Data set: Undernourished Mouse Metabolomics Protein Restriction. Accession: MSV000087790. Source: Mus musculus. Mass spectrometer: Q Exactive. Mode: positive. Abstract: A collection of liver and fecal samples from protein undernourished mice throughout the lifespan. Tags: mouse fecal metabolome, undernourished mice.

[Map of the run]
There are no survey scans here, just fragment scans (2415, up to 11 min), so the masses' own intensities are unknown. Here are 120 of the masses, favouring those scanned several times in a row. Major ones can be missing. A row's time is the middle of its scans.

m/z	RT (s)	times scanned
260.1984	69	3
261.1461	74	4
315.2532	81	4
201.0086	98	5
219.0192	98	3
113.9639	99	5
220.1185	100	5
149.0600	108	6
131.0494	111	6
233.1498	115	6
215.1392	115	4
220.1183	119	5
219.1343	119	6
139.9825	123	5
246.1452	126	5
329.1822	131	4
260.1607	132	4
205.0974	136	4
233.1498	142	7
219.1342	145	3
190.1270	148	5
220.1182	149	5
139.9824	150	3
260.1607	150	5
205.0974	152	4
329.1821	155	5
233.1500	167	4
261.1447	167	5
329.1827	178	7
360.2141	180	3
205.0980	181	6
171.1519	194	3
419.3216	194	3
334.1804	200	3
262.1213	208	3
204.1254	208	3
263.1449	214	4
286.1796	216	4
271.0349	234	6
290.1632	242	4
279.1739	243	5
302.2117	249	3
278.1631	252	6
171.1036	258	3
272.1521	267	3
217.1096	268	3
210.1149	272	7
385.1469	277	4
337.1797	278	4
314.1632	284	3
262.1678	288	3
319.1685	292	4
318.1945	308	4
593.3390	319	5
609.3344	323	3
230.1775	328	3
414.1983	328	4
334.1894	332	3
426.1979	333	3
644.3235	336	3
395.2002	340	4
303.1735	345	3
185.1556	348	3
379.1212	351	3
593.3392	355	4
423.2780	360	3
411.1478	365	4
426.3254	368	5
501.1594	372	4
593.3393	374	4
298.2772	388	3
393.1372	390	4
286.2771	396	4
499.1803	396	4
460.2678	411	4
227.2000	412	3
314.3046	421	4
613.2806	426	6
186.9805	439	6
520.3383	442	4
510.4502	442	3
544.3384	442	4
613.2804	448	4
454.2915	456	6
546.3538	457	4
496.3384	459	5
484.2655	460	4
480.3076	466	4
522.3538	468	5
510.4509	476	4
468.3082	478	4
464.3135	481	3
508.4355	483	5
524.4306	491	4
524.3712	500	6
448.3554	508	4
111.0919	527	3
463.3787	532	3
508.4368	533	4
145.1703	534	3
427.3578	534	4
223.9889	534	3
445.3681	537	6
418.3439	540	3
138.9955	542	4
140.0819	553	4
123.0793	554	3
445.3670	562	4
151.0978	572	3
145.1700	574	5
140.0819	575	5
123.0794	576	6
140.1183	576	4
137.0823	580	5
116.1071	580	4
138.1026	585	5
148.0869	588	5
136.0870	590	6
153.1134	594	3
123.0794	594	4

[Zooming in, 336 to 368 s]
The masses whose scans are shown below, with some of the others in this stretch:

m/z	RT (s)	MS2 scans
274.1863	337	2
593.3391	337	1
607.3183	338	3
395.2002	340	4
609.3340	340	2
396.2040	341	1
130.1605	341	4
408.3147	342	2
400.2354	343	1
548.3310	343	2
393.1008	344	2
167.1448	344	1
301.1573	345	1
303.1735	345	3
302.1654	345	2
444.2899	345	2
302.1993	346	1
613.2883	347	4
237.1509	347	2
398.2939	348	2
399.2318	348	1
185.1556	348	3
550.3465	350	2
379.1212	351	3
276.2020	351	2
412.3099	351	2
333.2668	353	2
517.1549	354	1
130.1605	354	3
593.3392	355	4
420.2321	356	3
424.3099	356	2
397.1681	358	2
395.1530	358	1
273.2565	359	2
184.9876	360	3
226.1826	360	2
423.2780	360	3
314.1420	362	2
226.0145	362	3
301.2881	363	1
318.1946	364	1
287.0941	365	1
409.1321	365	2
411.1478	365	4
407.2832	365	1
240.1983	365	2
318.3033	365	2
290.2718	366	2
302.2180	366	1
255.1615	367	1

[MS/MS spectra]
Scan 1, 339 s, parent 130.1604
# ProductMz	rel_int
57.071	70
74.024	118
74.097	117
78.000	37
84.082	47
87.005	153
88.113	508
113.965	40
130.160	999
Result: Tentative composition C8H20N+. This scan alone may not settle the call. (p = 0.67).
Annotated peaks:
  130.160 = C8H20N+ precursor
  88.113 = C5H14N+
  74.097 = C4H12N+
  57.071 = C4H9+

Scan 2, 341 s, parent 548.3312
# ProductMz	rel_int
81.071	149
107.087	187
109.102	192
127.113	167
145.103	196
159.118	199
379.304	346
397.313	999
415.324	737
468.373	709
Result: The ion is C27H50NO8S+. (p = 0.93). Likely class: Steroids and steroid derivatives. This scan alone may not settle the call.
Annotated peaks:
  468.373 = C27H50NO5+
  415.324 = C24H47O3S+
  397.313 = C24H45O2S+
  127.113 = C8H15O+
  109.102 = C8H13+
  107.087 = C8H11+
  81.071 = C6H9+

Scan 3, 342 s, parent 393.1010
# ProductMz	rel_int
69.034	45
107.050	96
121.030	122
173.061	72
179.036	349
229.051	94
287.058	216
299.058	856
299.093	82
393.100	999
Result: Ion C22H17O7+, likely [M+H]+ of C22H16O7; structure open. (p = 0.88).
Annotated peaks:
  393.100 = C22H17O7+ precursor
  299.058 = C16H11O6+
  287.058 = C15H11O6+
  229.051 = C13H9O4+
  179.036 = C9H7O4+
  173.061 = C11H9O2+
  121.030 = C7H5O2+
  107.050 = C7H7O+
  69.034 = C4H5O+

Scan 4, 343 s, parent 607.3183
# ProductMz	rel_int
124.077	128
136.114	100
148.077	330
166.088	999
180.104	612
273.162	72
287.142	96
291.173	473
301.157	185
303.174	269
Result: Tentative composition C33H43N4O7+. This scan alone may not settle the call. (p = 0.57).
Annotated peaks:
  180.104 = C10H14NO2+
  166.088 = C9H12NO2+
  148.077 = C9H10NO+
  136.114 = C9H14N+
  124.077 = C7H10NO+

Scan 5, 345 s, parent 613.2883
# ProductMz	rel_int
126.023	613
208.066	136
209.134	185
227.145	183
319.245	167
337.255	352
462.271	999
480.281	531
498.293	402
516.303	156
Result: Tentatively 3-Sulfocholyltaurine, CC(CCC(=O)NCCS(=O)(=O)O)C1CCC2C3C(O)CC4CC(OS(=O)(=O)O)CCC4(C)C3CC(O)C12C or a related isomer (C26H45NO10S2, [M+NH4]+). (p = 0.52).
Annotated peaks:
  498.293 = C23H48NO6S2+
  208.066 = C7H14NO4S+
  126.023 = C2H8NO3S+
Chance of each structure for C26H45NO10S2 [M+NH4]+:
  3-Sulfocholyltaurine, CC(CCC(=O)NCCS(=O)(=O)O)C1CCC2C3C(O)CC4CC(OS(=O)(=O)O)CCC4(C)C3CC(O)C12C: 26%
  CC(CCC(=O)NCCS(=O)(=O)O)C1CCC2C3C(OS(=O)(=O)O)CC4CC(O)CCC4(C)C3CC(O)C12C: 16%
  something else: 58%

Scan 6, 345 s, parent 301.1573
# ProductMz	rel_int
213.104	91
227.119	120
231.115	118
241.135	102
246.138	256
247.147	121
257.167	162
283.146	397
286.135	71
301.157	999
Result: Ion C17H21N2O3+, likely [M+H]+ of C17H20N2O3; structure open. (p = 0.80).
Annotated peaks:
  301.157 = C17H21N2O3+ precursor
  283.146 = C17H19N2O2+
  257.167 = C16H21N2O+
  247.147 = C14H19N2O2+
  241.135 = C15H17N2O+
  231.115 = C13H15N2O2+
  227.119 = C14H15N2O+
  213.104 = C13H13N2O+
Chance of each structure for C17H20N2O3 [M+H]+:
  C=CC1=C(C)C(=O)NC1=Cc1[nH]c(C)c(CCC(=O)O)c1C: 16%
  something else: 84%

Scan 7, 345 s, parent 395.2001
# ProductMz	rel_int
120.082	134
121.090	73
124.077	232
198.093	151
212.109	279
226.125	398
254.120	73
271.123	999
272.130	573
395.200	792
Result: Tentative composition C23H27N2O4+. This scan alone may not settle the call. (p = 0.78).
Annotated peaks:
  395.200 = C23H27N2O4+ precursor
  272.130 = C16H18NO3+
  254.120 = C16H16NO2+
  226.125 = C15H16NO+
  212.109 = C14H14NO+
  198.093 = C13H12NO+
  124.077 = C7H10NO+
  120.082 = C8H10N+

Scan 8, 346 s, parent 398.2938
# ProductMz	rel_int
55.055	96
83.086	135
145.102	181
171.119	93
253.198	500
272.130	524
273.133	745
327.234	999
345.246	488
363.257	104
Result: Ion C22H40NO5+, likely [M+NH4]+ of C22H36O5; structure open. This scan alone may not settle the call. (p = 0.87).
Annotated peaks:
  363.257 = C22H35O4+
  345.246 = C22H33O3+
  327.234 = C22H31O2+
  253.198 = C19H25+
  171.119 = C13H15+
  145.102 = C11H13+
  83.086 = C6H11+
  55.055 = C4H7+
Chance of each structure for C22H36O5 [M+NH4]+:
  Bisnorcholic acid, CC(C(=O)O)C1CCC2C3C(O)CC4CC(O)CCC4(C)C3CC(O)C12C: 32%
  Dinoravicholic acid, CC(C(=O)O)C1C(O)CC2C3C(O)CC4CC(O)CCC4(C)C3CCC21C: 6%
  Dinorhyocholic acid, CC(C(=O)O)C1CCC2C3C(O)C(O)C4CC(O)CCC4(C)C3CCC12C: 4%
  something else: 58%

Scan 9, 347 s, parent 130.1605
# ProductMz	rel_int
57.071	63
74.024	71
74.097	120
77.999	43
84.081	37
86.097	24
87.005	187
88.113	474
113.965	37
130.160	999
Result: Tentative composition C8H20N+. This scan alone may not settle the call. (p = 0.81).
Annotated peaks:
  130.160 = C8H20N+ precursor
  88.113 = C5H14N+
  86.097 = C5H12N+
  74.097 = C4H12N+
  57.071 = C4H9+

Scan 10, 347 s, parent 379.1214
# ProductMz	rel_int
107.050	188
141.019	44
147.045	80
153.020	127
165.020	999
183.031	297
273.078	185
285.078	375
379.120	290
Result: Ion C22H19O6+, likely [M+H]+ of C22H18O6; structure open. This scan alone may not settle the call. (p = 0.80).
Annotated peaks:
  379.120 = C22H19O6+ precursor
  285.078 = C16H13O5+
  273.078 = C15H13O5+
  183.031 = C8H7O5+
  165.020 = C8H5O4+
  153.020 = C7H5O4+
  147.045 = C9H7O2+
  141.019 = C6H5O4+
  107.050 = C7H7O+
Chance of each structure for C22H18O6 [M+H]+:
  Phelligrin A, O=C1CC(c2ccc(O)cc2)Oc2cc(O)c(Cc3ccccc3O)c(O)c21: 11%
  O=C1CC(c2ccc(O)cc2)Oc2c(Cc3ccc(O)cc3)c(O)cc(O)c21: 3%
  O=C1CC(c2ccc(O)cc2)Oc2c(Cc3ccccc3O)c(O)cc(O)c21 (in silico): 3%
  something else: 83%

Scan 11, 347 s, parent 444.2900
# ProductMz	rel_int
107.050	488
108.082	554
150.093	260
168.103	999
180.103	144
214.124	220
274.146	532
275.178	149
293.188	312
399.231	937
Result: Tentative composition C21H43NNaO7+. This ion alone may not settle the call. (p = 0.55).
Annotated peaks:
  399.231 = C19H36NaO7+
  214.124 = C14H16NO+
  180.103 = C10H14NO2+
  168.103 = C9H14NO2+
  150.093 = C9H12NO+
  108.082 = C7H10N+
  107.050 = C7H7O+

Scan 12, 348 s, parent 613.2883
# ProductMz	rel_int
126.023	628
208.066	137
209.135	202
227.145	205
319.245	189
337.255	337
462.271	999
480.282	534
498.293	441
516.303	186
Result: Tentatively 3-Sulfocholyltaurine, CC(CCC(=O)NCCS(=O)(=O)O)C1CCC2C3C(O)CC4CC(OS(=O)(=O)O)CCC4(C)C3CC(O)C12C or a related isomer (C26H45NO10S2, [M+NH4]+). (p = 0.52).
Annotated peaks:
  516.303 = C26H46NO7S+
  498.293 = C23H48NO6S2+
  208.066 = C7H14NO4S+
  126.023 = C2H8NO3S+
Chance of each structure for C26H45NO10S2 [M+NH4]+:
  3-Sulfocholyltaurine, CC(CCC(=O)NCCS(=O)(=O)O)C1CCC2C3C(O)CC4CC(OS(=O)(=O)O)CCC4(C)C3CC(O)C12C: 26%
  CC(CCC(=O)NCCS(=O)(=O)O)C1CCC2C3C(OS(=O)(=O)O)CC4CC(O)CCC4(C)C3CC(O)C12C: 16%
  something else: 58%

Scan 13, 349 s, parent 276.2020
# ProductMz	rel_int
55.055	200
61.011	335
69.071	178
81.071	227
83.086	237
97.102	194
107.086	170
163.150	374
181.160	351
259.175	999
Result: Tentative composition C14H30NO2S+. This scan alone may not settle the call. (p = 0.67).
Annotated peaks:
  259.175 = C14H27O2S+
  181.160 = C12H21O+
  163.150 = C12H19+
  107.086 = C8H11+
  97.102 = C7H13+
  83.086 = C6H11+
  81.071 = C6H9+
  69.071 = C5H9+
  61.011 = C2H5S+
  55.055 = C4H7+
Chance of each structure for C14H26O2S [M+NH4]+:
  CCCCCCCCCC1CC(=O)OCCS1 (in silico): 10%
  something else: 90%

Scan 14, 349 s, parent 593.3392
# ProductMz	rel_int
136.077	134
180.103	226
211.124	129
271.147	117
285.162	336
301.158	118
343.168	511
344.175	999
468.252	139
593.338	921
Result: Ion C33H45N4O6+, likely [M+H]+ of C33H44N4O6; structure open. (p = 0.74).
Annotated peaks:
  593.338 = C33H45N4O6+ precursor
  344.175 = C22H22N3O+
  211.124 = C14H15N2+
  180.103 = C10H14NO2+
  136.077 = C8H10NO+
Chance of each structure for C33H44N4O6 [M+H]+:
  CCC1=C(C)C(CC2=NC(=Cc3[nH]c(CC4NC(=O)C(C)C4CC)c(C)c3CCC(=O)O)C(CCC(=O)O)=C2C)NC1=O (in silico): 17%
  something else: 83%

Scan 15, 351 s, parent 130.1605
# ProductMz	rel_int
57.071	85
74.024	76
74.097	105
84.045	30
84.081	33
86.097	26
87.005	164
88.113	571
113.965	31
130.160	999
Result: Tentative composition C8H20N+. This scan alone may not settle the call. (p = 0.69).
Annotated peaks:
  130.160 = C8H20N+ precursor
  88.113 = C5H14N+
  86.097 = C5H12N+
  74.097 = C4H12N+
  57.071 = C4H9+

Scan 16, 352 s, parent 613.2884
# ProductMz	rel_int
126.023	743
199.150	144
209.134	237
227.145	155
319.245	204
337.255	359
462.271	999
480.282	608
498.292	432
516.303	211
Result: Tentatively 3-Sulfocholyltaurine, CC(CCC(=O)NCCS(=O)(=O)O)C1CCC2C3C(O)CC4CC(OS(=O)(=O)O)CCC4(C)C3CC(O)C12C or a related isomer (C26H45NO10S2, [M+NH4]+). (p = 0.52).
Annotated peaks:
  498.292 = C23H48NO6S2+
  126.023 = C2H8NO3S+
Chance of each structure for C26H45NO10S2 [M+NH4]+:
  3-Sulfocholyltaurine, CC(CCC(=O)NCCS(=O)(=O)O)C1CCC2C3C(O)CC4CC(OS(=O)(=O)O)CCC4(C)C3CC(O)C12C: 26%
  CC(CCC(=O)NCCS(=O)(=O)O)C1CCC2C3C(OS(=O)(=O)O)CC4CC(O)CCC4(C)C3CC(O)C12C: 16%
  something else: 58%

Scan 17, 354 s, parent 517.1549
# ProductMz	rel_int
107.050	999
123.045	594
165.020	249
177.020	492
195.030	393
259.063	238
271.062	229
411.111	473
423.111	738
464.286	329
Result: Ion C29H25O9+, likely [M+H]+ of C29H24O9; structure open. (p = 0.87).
Annotated peaks:
  423.111 = C23H19O8+
  411.111 = C22H19O8+
  271.062 = C15H11O5+
  259.063 = C14H11O5+
  195.030 = C9H7O5+
  177.020 = C9H5O4+
  165.020 = C8H5O4+
  123.045 = C7H7O2+
  107.050 = C7H7O+
Chance of each structure for C29H24O9 [M+H]+:
  O=C1c2c(O)c(Cc3ccc(O)cc3)c(O)c(Cc3ccc(O)cc3)c2OC(c2ccc(O)c(O)c2)C1O: 47%
  something else: 53%

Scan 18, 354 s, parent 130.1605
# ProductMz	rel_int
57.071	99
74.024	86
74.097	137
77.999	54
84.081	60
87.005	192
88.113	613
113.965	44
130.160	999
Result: Tentative composition C8H20N+. This scan alone may not settle the call. (p = 0.74).
Annotated peaks:
  130.160 = C8H20N+ precursor
  88.113 = C5H14N+
  74.097 = C4H12N+
  57.071 = C4H9+

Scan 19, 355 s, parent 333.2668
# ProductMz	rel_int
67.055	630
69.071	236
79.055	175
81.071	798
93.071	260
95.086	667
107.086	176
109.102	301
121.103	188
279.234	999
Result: Tentative composition C18H37O5+. This ion alone may not settle the call. (p = 0.58).
Annotated peaks:
  279.234 = C18H31O2+
  121.103 = C9H13+
  109.102 = C8H13+
  107.086 = C8H11+
  95.086 = C7H11+
  93.071 = C7H9+
  81.071 = C6H9+
  79.055 = C6H7+
  69.071 = C5H9+
  67.055 = C5H7+

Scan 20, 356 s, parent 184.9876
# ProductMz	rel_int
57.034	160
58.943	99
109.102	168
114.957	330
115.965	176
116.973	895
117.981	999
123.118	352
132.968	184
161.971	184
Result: Reads as inorganic or metal-containing ion. This scan alone may not settle the call. (p = 0.67)

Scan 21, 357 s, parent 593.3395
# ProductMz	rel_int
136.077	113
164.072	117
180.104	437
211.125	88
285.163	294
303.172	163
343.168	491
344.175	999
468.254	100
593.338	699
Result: Tentative composition C33H45N4O6+. This scan alone may not settle the call. (p = 0.54).
Annotated peaks:
  593.338 = C33H45N4O6+ precursor
  344.175 = C22H22N3O+
  285.163 = C22H21+
  211.125 = C14H15N2+
  180.104 = C10H14NO2+
  164.072 = C9H10NO2+
  136.077 = C8H10NO+

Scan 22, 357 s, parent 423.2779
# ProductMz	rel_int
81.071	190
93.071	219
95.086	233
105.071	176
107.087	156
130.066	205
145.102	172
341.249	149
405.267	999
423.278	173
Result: Tentative composition C24H39O6+. This ion alone may not settle the call. (p = 0.89).
Annotated peaks:
  423.278 = C24H39O6+ precursor
  405.267 = C24H37O5+
  341.249 = C23H33O2+
  145.102 = C11H13+
  107.087 = C8H11+
  105.071 = C8H9+
  95.086 = C7H11+
  93.071 = C7H9+
  81.071 = C6H9+

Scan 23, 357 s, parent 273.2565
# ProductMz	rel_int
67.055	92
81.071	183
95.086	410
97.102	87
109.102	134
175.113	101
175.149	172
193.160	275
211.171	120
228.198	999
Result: Tentative composition C15H33N2O2+. This scan alone may not settle the call. (p = 0.68).
Annotated peaks:
  228.198 = C13H26NO2+
  109.102 = C8H13+
  97.102 = C7H13+
  95.086 = C7H11+
  81.071 = C6H9+
  67.055 = C5H7+

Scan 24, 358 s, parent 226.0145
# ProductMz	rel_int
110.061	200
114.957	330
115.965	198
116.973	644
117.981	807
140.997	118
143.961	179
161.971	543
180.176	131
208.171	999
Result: Reads as inorganic or metal-containing ion. (p = 0.80)

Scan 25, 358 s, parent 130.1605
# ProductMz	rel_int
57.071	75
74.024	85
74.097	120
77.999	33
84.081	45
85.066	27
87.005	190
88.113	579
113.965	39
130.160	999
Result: Tentative composition C8H20N+. This scan alone may not settle the call. (p = 0.66).
Annotated peaks:
  130.160 = C8H20N+ precursor
  88.113 = C5H14N+
  74.097 = C4H12N+
  57.071 = C4H9+

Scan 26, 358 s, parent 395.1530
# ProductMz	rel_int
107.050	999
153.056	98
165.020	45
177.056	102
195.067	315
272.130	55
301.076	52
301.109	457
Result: Ion C23H23O6+, likely [M+H]+ of C23H22O6; structure open. This scan alone may not settle the call. (p = 0.78).
Annotated peaks:
  301.109 = C17H17O5+
  195.067 = C10H11O4+
  177.056 = C10H9O3+
  165.020 = C8H5O4+
  153.056 = C8H9O3+
  107.050 = C7H7O+
Chance of each structure for C23H22O6 [M+H]+:
  COc1cc(O)c(Cc2ccccc2O)c(O)c1C(=O)CCc1ccc(O)cc1: 42%
  something else: 58%

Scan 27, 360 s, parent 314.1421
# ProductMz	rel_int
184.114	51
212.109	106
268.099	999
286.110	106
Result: Tentatively Coumarin 314, CCOC(=O)c1cc2cc3c4c(c2oc1=O)CCCN4CCC3 or a related isomer (C18H19NO4, [M+H]+). This scan alone may not settle the call. (p = 0.54).
Annotated peaks:
  286.110 = C16H16NO4+
  268.099 = C16H14NO3+
  212.109 = C14H14NO+
  184.114 = C13H14N+
Chance of each structure for C18H19NO4 [M+H]+:
  Coumarin 314, CCOC(=O)c1cc2cc3c4c(c2oc1=O)CCCN4CCC3: 45%
  CCOC(=O)C1=Cc2cc3c4c(c2OC1)C(=O)CCN4CCC3: 3%
  something else: 52%

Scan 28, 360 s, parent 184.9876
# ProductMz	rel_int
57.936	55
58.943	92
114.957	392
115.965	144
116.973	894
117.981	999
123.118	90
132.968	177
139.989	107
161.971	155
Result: Reads as inorganic or metal-containing ion. (p = 0.80)

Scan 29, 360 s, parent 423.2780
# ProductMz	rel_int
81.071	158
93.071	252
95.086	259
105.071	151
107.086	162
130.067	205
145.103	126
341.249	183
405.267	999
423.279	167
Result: Tentative composition C24H39O6+. This ion alone may not settle the call. (p = 0.82).
Annotated peaks:
  405.267 = C24H37O5+
  341.249 = C23H33O2+
  145.103 = C11H13+
  107.086 = C8H11+
  105.071 = C8H9+
  95.086 = C7H11+
  93.071 = C7H9+
  81.071 = C6H9+

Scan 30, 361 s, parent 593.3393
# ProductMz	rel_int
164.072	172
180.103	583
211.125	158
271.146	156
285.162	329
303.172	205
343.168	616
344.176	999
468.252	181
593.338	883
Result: Tentative composition C33H45N4O6+. This scan alone may not settle the call. (p = 0.61).
Annotated peaks:
  593.338 = C33H45N4O6+ precursor
  344.176 = C22H22N3O+
  211.125 = C14H15N2+
  180.103 = C10H14NO2+
  164.072 = C9H10NO2+

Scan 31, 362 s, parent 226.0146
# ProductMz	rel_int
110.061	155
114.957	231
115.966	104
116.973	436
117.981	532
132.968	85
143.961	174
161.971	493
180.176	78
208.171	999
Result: Reads as inorganic or metal-containing ion. This scan alone may not settle the call. (p = 0.77)

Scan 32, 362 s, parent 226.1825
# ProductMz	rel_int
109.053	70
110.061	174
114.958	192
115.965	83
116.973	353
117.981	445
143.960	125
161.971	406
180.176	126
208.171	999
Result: Tentative composition C13H24NO2+. This scan alone may not settle the call. Some main peaks are unassigned, so the spectrum may be mixed.

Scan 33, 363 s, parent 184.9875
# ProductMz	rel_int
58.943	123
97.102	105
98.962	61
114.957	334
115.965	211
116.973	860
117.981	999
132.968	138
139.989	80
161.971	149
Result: Reads as inorganic or metal-containing ion. (p = 0.80)

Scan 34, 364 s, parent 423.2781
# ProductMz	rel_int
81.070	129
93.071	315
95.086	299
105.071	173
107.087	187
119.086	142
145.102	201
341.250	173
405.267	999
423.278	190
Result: Tentative composition C24H39O6+. This ion alone may not settle the call. (p = 0.83).
Annotated peaks:
  423.278 = C24H39O6+ precursor
  405.267 = C24H37O5+
  341.250 = C23H33O2+
  145.102 = C11H13+
  119.086 = C9H11+
  107.087 = C8H11+
  105.071 = C8H9+
  95.086 = C7H11+
  93.071 = C7H9+
  81.070 = C6H9+

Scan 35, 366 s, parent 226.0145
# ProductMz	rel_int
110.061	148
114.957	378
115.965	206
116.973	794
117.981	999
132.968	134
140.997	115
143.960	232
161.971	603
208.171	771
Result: Reads as inorganic or metal-containing ion. (p = 0.80)

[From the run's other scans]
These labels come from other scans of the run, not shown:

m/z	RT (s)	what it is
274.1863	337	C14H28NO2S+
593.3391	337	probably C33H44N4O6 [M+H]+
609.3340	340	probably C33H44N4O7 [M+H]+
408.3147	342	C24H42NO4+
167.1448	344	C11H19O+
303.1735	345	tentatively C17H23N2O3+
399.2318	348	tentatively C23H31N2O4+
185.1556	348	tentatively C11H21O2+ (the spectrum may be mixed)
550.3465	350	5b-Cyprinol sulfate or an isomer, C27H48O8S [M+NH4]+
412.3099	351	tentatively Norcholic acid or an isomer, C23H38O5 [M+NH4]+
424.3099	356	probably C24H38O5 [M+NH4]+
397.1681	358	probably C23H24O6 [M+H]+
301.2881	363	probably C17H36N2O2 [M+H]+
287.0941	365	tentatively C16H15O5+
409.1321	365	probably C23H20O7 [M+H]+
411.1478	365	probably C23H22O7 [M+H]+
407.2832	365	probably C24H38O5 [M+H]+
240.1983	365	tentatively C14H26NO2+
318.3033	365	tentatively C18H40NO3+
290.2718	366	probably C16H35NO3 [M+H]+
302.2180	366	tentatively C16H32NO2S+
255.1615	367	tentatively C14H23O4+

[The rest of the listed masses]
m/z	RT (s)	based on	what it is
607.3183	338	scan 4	tentatively C33H43N4O7+
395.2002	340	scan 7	tentatively C23H27N2O4+
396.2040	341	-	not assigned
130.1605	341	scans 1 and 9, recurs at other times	tentatively C8H20N+ (perhaps background, or a peak's tail)
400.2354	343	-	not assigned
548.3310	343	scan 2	probably C27H50NO8S+
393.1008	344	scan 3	probably C22H16O7 [M+H]+
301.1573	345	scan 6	probably C17H20N2O3 [M+H]+
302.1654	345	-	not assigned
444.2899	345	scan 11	tentatively C21H43NNaO7+
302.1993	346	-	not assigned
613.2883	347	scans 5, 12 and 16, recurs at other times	tentatively 3-Sulfocholyltaurine or an isomer, C26H45NO10S2 [M+NH4]+ (perhaps background, or a peak's tail)
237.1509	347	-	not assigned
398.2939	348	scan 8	probably C22H36O5 [M+NH4]+
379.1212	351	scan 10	probably C22H18O6 [M+H]+
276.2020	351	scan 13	tentatively C14H30NO2S+
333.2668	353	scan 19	tentatively C18H37O5+
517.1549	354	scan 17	probably C29H24O9 [M+H]+
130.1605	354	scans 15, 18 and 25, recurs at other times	tentatively C8H20N+ (perhaps background, or a peak's tail)
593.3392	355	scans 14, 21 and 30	probably C33H44N4O6 [M+H]+
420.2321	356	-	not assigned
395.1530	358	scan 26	probably C23H22O6 [M+H]+
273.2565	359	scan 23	tentatively C15H33N2O2+
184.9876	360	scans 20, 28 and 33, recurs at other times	probably an inorganic or metal-containing ion (perhaps background, or a peak's tail)
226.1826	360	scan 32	tentatively C13H24NO2+ (the spectrum may be mixed)
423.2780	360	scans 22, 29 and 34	tentatively C24H39O6+
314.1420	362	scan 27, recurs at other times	tentatively Coumarin 314 or an isomer, C18H19NO4 [M+H]+, usually a lab contaminant (perhaps background, or a peak's tail)
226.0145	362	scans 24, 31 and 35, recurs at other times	probably an inorganic or metal-containing ion (perhaps background, or a peak's tail)
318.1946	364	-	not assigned